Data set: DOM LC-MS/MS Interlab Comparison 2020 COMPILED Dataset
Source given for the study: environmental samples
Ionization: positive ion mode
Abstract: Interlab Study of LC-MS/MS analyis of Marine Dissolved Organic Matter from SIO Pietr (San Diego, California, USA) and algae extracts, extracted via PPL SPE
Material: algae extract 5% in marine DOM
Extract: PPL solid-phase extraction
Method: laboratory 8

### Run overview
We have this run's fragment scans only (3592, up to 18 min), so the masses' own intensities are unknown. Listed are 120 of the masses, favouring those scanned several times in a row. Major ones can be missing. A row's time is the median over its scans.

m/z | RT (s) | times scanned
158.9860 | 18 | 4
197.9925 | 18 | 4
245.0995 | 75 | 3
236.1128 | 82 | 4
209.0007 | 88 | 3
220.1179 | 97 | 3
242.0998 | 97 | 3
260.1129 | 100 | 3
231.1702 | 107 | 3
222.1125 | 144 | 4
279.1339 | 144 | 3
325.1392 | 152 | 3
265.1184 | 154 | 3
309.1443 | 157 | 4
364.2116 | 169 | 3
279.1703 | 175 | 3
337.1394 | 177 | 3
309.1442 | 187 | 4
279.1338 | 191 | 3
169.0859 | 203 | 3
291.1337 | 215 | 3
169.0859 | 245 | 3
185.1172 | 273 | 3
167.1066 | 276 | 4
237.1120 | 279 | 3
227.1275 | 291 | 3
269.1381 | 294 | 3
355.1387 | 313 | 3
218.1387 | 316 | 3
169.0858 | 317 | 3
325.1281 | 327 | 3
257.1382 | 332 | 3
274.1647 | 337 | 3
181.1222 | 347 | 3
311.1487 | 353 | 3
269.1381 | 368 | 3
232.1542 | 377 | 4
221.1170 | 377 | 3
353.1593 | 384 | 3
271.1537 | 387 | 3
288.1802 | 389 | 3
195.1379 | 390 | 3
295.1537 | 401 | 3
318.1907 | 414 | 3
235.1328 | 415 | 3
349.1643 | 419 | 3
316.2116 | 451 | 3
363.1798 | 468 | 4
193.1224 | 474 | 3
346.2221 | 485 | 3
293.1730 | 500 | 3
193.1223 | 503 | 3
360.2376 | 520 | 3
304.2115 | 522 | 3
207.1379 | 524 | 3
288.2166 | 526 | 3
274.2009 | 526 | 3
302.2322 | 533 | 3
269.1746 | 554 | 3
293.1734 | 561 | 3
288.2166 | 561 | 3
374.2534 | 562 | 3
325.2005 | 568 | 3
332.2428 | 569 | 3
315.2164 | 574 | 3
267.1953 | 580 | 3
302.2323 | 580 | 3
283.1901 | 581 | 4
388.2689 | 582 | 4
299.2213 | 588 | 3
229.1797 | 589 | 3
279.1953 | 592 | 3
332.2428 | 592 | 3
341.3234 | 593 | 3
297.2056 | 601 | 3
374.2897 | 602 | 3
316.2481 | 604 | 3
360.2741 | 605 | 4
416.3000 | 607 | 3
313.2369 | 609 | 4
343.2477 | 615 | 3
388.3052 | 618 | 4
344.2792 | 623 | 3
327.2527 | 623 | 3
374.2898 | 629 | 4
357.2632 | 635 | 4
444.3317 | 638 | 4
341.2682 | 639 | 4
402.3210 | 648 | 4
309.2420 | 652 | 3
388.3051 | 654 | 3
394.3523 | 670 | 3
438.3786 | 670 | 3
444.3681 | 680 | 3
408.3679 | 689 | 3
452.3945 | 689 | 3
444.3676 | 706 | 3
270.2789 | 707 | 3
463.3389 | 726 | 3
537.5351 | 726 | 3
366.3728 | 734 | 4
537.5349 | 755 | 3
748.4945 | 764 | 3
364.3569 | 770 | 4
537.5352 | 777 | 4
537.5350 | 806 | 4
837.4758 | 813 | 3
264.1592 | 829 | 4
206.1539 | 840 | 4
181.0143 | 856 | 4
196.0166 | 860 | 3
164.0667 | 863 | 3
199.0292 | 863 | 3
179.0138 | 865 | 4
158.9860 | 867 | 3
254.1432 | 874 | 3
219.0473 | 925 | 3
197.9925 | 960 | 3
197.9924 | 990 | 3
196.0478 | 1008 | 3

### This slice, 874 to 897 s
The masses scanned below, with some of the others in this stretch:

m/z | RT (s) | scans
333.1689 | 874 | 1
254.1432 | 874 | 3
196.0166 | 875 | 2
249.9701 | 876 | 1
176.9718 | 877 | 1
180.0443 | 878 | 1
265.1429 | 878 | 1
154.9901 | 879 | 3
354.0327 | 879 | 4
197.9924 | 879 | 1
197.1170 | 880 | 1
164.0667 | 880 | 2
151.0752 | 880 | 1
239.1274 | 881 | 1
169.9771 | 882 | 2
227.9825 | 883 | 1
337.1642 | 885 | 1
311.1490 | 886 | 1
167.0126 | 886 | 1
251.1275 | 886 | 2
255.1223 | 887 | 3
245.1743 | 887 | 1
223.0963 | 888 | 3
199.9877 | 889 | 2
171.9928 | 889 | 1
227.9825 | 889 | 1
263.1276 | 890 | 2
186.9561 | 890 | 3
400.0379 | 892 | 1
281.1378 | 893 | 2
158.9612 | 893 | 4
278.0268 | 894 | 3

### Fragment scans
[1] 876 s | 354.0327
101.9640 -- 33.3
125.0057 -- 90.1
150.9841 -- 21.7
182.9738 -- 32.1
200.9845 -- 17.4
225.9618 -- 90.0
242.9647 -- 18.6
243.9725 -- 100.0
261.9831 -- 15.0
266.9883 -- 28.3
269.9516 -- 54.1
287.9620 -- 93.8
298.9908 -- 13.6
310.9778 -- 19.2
Likely inorganic or metal-containing ion.

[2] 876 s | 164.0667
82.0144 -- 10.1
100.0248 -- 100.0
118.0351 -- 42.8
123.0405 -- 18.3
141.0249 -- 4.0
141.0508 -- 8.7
Probably not a sample metabolite as such: magnesium adduct ion, MgC6H10N3O+.

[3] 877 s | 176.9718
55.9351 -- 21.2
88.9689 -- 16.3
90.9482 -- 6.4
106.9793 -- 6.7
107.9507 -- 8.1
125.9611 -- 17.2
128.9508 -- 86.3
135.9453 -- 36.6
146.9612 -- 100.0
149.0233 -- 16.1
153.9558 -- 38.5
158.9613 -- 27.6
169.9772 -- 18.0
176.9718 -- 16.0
Likely inorganic or metal-containing ion.

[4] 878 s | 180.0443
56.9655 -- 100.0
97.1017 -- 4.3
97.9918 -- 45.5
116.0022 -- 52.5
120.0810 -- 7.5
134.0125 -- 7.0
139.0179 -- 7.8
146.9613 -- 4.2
Probably not a sample metabolite as such: calcium adduct ion, CaC6H10N3O+.

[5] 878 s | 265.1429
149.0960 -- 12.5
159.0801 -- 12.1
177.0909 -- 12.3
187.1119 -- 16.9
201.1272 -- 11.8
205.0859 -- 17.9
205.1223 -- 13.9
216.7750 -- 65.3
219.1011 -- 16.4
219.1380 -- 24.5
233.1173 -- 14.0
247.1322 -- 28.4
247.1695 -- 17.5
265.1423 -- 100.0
Ion C15H21O4+, likely [M+H]+ of C15H20O4; structure open.
Annotated peaks: 149.0960: C10H13O+ (loss of C5H8O3); 159.0801: C11H11O+ (loss of C4H10O3); 177.0909: C11H13O2+ (loss of C4H8O2); 187.1119: C13H15O+ (loss of C2H6O3); 201.1272: C14H17O+ (loss of CH2O2 + H2O); 205.0859: C12H13O3+ (loss of C3H8O); 205.1223: C13H17O2+ (loss of C2H4O2); 219.1011: C13H15O3+ (loss of C2H6O); 219.1380: C14H19O2+ (loss of CH2O2); 233.1173: C14H17O3+ (loss of CH4O); 265.1423: precursor

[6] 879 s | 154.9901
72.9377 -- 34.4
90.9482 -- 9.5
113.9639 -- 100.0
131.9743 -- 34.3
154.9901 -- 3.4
Likely inorganic or metal-containing ion.

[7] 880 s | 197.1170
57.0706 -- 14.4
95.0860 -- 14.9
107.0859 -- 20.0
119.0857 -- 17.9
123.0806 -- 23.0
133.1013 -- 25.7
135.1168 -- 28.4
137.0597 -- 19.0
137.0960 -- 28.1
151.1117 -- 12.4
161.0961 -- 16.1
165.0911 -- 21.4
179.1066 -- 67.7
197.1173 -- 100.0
Composition C11H17O3+; not identified further. Likely class: Benzofurans.
Annotated peaks: 57.0706: C4H9+ (loss of C7H8O3); 95.0860: C7H11+ (loss of C4H6O3); 107.0859: C8H11+ (loss of C3H6O3); 119.0857: C9H11+ (loss of C2H6O3); 123.0806: C8H11O+ (loss of C3H6O2); 133.1013: C10H13+ (loss of CH2O2 + H2O); 135.1168: C10H15+ (loss of CH2O3); 137.0597: C8H9O2+ (loss of C3H8O); 137.0960: C9H13O+ (loss of C2H4O2); 151.1117: C10H15O+ (loss of CH2O2); 161.0961: C11H13O+ (loss of 2 H2O); 165.0911: C10H13O2+ (loss of CH4O); 179.1066: C11H15O2+ (loss of H2O); 197.1173: precursor

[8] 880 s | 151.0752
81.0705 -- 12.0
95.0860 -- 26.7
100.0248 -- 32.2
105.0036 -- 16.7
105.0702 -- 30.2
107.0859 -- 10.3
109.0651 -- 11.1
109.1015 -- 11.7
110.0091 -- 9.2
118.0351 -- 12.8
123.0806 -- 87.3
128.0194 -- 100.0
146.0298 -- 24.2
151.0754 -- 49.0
Composition C9H11O2+; not identified further.

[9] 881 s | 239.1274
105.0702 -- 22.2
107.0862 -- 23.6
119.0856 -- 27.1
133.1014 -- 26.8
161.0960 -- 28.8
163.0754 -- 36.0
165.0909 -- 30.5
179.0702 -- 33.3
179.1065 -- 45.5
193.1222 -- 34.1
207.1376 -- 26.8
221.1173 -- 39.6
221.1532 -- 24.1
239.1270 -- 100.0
Ion C13H19O4+, likely [M+H]+ of C13H18O4; structure open.
Annotated peaks: 105.0702: C8H9+ (loss of C5H10O4); 107.0862: C8H11+ (loss of C5H8O4); 119.0856: C9H11+ (loss of C4H8O4); 133.1014: C10H13+ (loss of C3H6O4); 161.0960: C11H13O+ (loss of C2H6O3); 163.0754: C10H11O2+ (loss of C3H8O2); 165.0909: C10H13O2+ (loss of C3H6O2); 179.0702: C10H11O3+ (loss of C3H8O); 179.1065: C11H15O2+ (loss of C2H4O2); 193.1222: C12H17O2+ (loss of CH2O2); 221.1173: C13H17O3+ (loss of H2O); 239.1270: precursor

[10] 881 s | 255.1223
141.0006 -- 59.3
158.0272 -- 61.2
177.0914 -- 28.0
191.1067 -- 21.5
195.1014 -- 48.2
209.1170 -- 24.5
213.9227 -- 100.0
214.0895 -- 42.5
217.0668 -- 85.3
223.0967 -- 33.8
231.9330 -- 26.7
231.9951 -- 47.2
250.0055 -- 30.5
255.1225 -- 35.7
Composition C13H19O5+; not identified further. This ion alone may not settle the call.

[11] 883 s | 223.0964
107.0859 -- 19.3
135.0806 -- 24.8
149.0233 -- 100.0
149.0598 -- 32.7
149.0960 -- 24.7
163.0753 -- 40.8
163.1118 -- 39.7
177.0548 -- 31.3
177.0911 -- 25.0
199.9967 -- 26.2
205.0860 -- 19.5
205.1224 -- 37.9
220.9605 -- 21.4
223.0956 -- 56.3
Composition C12H15O4+; not identified further.
Annotated peaks: 107.0859: C8H11+ (loss of C4H4O4); 135.0806: C9H11O+ (loss of C3H4O3); 149.0233: C8H5O3+ (loss of C4H10O); 149.0598: C9H9O2+ (loss of C3H6O2); 149.0960: C10H13O+ (loss of C2H2O3); 163.0753: C10H11O2+ (loss of C2H4O2); 177.0548: C10H9O3+ (loss of C2H6O); 177.0911: C11H13O2+ (loss of CH2O2); 205.0860: C12H13O3+ (loss of H2O); 223.0956: precursor

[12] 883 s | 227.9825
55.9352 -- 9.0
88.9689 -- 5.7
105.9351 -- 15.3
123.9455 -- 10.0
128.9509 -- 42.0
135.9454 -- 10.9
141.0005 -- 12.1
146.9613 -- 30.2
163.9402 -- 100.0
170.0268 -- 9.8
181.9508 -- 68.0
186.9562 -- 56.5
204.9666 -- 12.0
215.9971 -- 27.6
Likely inorganic or metal-containing ion.

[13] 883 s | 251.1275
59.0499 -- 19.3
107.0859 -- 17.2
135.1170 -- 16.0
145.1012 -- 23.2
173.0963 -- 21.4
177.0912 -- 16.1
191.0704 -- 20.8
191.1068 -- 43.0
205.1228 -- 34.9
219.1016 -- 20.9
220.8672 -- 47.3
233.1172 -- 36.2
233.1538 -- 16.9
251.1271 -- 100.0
Ion C14H19O4+, likely [M+H]+ of C14H18O4; structure open.
Annotated peaks: 59.0499: C3H7O+ (loss of C11H12O3); 107.0859: C8H11+ (loss of C6H8O4); 135.1170: C10H15+ (loss of C4H4O4); 145.1012: C11H13+ (loss of C3H6O4); 173.0963: C12H13O+ (loss of C2H6O3); 177.0912: C11H13O2+ (loss of C3H6O2); 191.0704: C11H11O3+ (loss of C3H8O); 191.1068: C12H15O2+ (loss of C2H4O2); 205.1228: C13H17O2+ (loss of CH2O2); 219.1016: C13H15O3+ (loss of CH4O); 233.1172: C14H17O3+ (loss of H2O); 251.1271: precursor
Candidates for C14H18O4 [M+H]+, with the chance of each: Trolox, Cc1c(C)c2c(c(C)c1O)CCC(C)(C(=O)O)O2: 0.45; CC1=C(C)C2(C)OC1(C)C1(C)C(=O)OC(=O)C21C: 0.04; COC(=O)C1=CC2CC(C)(C)CC23C(=O)OCC13: 0.03; COC(=O)C1=C(C)C2(C)C(C)=C(C)C12C(=O)OC: 0.03; not listed: 0.45

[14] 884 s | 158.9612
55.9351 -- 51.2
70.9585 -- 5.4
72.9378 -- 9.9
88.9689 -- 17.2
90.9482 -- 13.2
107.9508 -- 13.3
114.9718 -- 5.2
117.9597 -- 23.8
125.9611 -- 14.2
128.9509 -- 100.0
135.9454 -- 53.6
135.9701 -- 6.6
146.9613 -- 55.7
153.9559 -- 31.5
Likely inorganic or metal-containing ion.

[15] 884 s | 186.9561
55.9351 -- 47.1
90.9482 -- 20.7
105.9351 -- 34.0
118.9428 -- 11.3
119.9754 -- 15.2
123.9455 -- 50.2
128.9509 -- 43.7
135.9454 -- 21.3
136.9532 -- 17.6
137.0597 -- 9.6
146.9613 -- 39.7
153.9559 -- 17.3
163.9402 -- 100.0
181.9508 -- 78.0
Likely inorganic or metal-containing ion.

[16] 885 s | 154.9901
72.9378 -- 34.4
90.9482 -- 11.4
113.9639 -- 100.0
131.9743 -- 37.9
Likely inorganic or metal-containing ion.

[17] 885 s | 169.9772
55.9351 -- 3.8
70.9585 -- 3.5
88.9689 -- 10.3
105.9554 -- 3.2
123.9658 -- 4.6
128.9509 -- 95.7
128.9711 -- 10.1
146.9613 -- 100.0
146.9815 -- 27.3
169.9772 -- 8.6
Likely inorganic or metal-containing ion.

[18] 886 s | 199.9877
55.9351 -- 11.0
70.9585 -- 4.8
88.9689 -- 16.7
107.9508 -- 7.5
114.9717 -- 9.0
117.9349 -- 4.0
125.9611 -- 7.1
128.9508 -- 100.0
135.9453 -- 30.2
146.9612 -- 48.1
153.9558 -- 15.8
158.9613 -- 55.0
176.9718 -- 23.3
Likely inorganic or metal-containing ion.

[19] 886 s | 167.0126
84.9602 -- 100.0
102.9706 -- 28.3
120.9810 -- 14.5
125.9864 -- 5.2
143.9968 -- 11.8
Likely inorganic or metal-containing ion.

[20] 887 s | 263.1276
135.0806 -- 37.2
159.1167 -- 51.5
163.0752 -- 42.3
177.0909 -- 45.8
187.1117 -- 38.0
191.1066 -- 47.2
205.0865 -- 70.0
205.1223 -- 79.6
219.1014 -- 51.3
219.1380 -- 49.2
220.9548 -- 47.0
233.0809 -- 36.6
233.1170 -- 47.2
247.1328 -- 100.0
Composition C15H19O4+; not identified further.
Annotated peaks: 135.0806: C9H11O+ (loss of C6H8O3); 159.1167: C12H15+ (loss of C3H4O4); 163.0752: C10H11O2+ (loss of C5H8O2); 177.0909: C11H13O2+ (loss of C4H6O2); 187.1117: C13H15O+ (loss of C2H4O3); 191.1066: C12H15O2+ (loss of C3H4O2); 205.0865: C12H13O3+ (loss of C3H6O); 205.1223: C13H17O2+ (loss of C2H2O2); 219.1014: C13H15O3+ (loss of C2H4O); 219.1380: C14H19O2+ (loss of CO2); 233.0809: C13H13O4+ (loss of C2H6); 233.1170: C14H17O3+ (loss of CH2O)

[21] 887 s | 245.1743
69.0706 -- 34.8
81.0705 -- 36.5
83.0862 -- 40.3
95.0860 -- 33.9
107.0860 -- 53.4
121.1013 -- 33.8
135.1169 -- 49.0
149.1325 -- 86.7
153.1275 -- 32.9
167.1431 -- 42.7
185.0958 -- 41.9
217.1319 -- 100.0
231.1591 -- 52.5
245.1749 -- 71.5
Ion C13H25O4+, likely [M+H]+ of C13H24O4; structure open.
Annotated peaks: 69.0706: C5H9+ (loss of C8H16O4); 81.0705: C6H9+ (loss of C7H16O4); 83.0862: C6H11+ (loss of C7H14O4); 95.0860: C7H11+ (loss of C6H14O4); 107.0860: C8H11+; 121.1013: C9H13+; 135.1169: C10H15+; 149.1325: C11H17+; 153.1275: C10H17O+ (loss of C3H8O3); 167.1431: C11H19O+ (loss of C2H6O3); 231.1591: C12H23O4+ (loss of CH2); 245.1749: precursor
Candidates for C13H24O4 [M+H]+, with the chance of each: Brassylic acid, O=C(O)CCCCCCCCCCCC(=O)O: 0.20; 12-methoxy-12-oxododecanoic acid, COC(=O)CCCCCCCCCCC(=O)O: 0.16; not listed: 0.64

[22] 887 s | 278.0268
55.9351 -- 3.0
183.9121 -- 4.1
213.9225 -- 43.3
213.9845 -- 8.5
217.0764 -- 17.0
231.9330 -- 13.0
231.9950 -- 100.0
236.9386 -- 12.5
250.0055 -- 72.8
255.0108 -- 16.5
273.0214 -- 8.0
Likely metal adduct ion.

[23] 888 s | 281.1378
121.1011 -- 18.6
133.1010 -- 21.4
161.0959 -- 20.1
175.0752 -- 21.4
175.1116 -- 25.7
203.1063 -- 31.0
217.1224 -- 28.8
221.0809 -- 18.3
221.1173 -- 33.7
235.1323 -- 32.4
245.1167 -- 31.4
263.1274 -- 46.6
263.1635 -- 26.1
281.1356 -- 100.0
Mass differences fit H2O to 263.1274, 2 H2O to 245.1167, CH2O2 to 235.1323, C2H4O2 to 221.1173. Small ions: 133.1010 C10H13+, 121.1011 C9H13+.

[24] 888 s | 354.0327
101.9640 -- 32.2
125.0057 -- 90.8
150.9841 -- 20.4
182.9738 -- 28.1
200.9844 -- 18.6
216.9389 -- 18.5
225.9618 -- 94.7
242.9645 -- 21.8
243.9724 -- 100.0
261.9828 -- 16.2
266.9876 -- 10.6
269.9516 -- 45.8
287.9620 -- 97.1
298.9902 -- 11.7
Likely inorganic or metal-containing ion.

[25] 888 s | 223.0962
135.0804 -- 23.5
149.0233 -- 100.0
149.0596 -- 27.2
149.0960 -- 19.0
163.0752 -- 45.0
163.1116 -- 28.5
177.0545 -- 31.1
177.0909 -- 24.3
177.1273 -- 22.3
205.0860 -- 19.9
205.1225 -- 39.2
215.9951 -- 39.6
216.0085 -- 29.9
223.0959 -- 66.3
Ion C12H15O4+, likely [M+H]+ of C12H14O4; structure open.
Annotated peaks: 135.0804: C9H11O+ (loss of C3H4O3); 149.0233: C8H5O3+ (loss of C4H10O); 149.0596: C9H9O2+ (loss of C3H6O2); 149.0960: C10H13O+ (loss of C2H2O3); 163.0752: C10H11O2+ (loss of C2H4O2); 177.0545: C10H9O3+ (loss of C2H6O); 177.0909: C11H13O2+ (loss of CH2O2); 205.0860: C12H13O3+ (loss of H2O); 223.0959: precursor
Candidates for C12H14O4 [M+H]+, with the chance of each: Diethyl phthalate, CCOC(=O)c1ccccc1C(=O)OCC: 0.12; not listed: 0.88

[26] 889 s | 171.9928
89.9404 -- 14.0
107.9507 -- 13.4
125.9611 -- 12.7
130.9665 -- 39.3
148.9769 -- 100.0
Likely inorganic or metal-containing ion.

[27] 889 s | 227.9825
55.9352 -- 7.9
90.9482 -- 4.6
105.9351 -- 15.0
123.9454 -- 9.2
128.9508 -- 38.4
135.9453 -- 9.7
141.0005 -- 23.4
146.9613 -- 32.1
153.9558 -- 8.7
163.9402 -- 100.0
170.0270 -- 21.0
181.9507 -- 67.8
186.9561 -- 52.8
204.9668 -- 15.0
Likely inorganic or metal-containing ion.

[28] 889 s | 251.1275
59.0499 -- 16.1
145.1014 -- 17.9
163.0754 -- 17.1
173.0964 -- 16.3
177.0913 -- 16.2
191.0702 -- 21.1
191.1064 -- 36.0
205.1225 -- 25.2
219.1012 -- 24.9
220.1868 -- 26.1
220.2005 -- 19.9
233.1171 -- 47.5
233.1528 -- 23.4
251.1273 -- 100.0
Composition C14H19O4+; not identified further.
Annotated peaks: 59.0499: C3H7O+ (loss of C11H12O3); 145.1014: C11H13+ (loss of C3H6O4); 163.0754: C10H11O2+ (loss of C4H8O2); 173.0964: C12H13O+ (loss of C2H6O3); 177.0913: C11H13O2+ (loss of C3H6O2); 191.0702: C11H11O3+ (loss of C3H8O); 191.1064: C12H15O2+ (loss of C2H4O2); 205.1225: C13H17O2+ (loss of CH2O2); 219.1012: C13H15O3+ (loss of CH4O); 233.1171: C14H17O3+ (loss of H2O); 251.1273: precursor

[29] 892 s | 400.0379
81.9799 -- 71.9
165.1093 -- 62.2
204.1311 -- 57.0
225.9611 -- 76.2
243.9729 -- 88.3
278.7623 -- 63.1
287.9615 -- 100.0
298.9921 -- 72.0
Likely inorganic or metal-containing ion.

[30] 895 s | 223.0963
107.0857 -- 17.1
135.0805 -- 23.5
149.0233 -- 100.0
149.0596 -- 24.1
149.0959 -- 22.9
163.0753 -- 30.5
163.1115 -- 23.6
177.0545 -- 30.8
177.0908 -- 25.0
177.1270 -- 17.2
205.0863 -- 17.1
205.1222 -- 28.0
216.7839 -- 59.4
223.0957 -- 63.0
Ion C12H15O4+, likely [M+H]+ of C12H14O4; structure open.
Annotated peaks: 107.0857: C8H11+ (loss of C4H4O4); 135.0805: C9H11O+ (loss of C3H4O3); 149.0233: C8H5O3+ (loss of C4H10O); 149.0596: C9H9O2+ (loss of C3H6O2); 149.0959: C10H13O+ (loss of C2H2O3); 163.0753: C10H11O2+ (loss of C2H4O2); 177.0545: C10H9O3+ (loss of C2H6O); 177.0908: C11H13O2+ (loss of CH2O2); 205.0863: C12H13O3+ (loss of H2O); 223.0957: precursor
Candidates for C12H14O4 [M+H]+, with the chance of each: Diethyl phthalate, CCOC(=O)c1ccccc1C(=O)OCC: 0.16; not listed: 0.84

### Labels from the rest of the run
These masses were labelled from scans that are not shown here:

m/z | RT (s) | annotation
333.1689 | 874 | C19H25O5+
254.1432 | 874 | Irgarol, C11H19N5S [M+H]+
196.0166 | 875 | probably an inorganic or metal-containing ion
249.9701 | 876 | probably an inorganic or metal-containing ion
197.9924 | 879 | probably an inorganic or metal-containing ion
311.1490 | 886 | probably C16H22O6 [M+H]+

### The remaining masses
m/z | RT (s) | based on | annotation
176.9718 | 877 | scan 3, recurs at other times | probably an inorganic or metal-containing ion (perhaps background, or a peak's tail)
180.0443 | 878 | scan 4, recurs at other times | probably a calcium adduct ion (perhaps background, or a peak's tail)
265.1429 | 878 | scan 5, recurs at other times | probably C15H20O4 [M+H]+ (perhaps background, or a peak's tail)
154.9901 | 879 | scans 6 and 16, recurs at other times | probably an inorganic or metal-containing ion (perhaps background, or a peak's tail)
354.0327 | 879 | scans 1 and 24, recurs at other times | probably an inorganic or metal-containing ion (perhaps background, or a peak's tail)
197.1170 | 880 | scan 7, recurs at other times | C11H17O3+ (perhaps background, or a peak's tail)
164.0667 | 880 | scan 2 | probably a magnesium adduct ion
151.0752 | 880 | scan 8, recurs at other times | probably C9H11O2+ (perhaps background, or a peak's tail)
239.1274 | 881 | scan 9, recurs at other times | probably C13H18O4 [M+H]+ (perhaps background, or a peak's tail)
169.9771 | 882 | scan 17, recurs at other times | probably an inorganic or metal-containing ion (perhaps background, or a peak's tail)
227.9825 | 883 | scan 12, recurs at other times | probably an inorganic or metal-containing ion (perhaps background, or a peak's tail)
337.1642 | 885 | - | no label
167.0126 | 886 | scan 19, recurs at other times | probably an inorganic or metal-containing ion (perhaps background, or a peak's tail)
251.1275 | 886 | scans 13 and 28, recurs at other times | probably C14H18O4 [M+H]+ (perhaps background, or a peak's tail)
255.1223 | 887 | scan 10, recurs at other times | probably C13H19O5+ (perhaps background, or a peak's tail)
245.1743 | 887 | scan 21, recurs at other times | probably C13H24O4 [M+H]+ (perhaps background, or a peak's tail)
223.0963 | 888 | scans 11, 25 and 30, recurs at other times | probably C12H14O4 [M+H]+ (perhaps background, or a peak's tail)
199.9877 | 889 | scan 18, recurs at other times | probably an inorganic or metal-containing ion (perhaps background, or a peak's tail)
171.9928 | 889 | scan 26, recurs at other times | probably an inorganic or metal-containing ion (perhaps background, or a peak's tail)
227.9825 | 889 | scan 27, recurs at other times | probably an inorganic or metal-containing ion (perhaps background, or a peak's tail)
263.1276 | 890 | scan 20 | C15H19O4+
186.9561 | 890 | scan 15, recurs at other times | probably an inorganic or metal-containing ion (perhaps background, or a peak's tail)
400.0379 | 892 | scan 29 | probably an inorganic or metal-containing ion
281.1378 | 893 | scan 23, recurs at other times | no label (perhaps background, or a peak's tail)
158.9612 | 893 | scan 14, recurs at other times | probably an inorganic or metal-containing ion (perhaps background, or a peak's tail)
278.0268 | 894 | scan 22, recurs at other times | probably a metal adduct ion (perhaps background, or a peak's tail)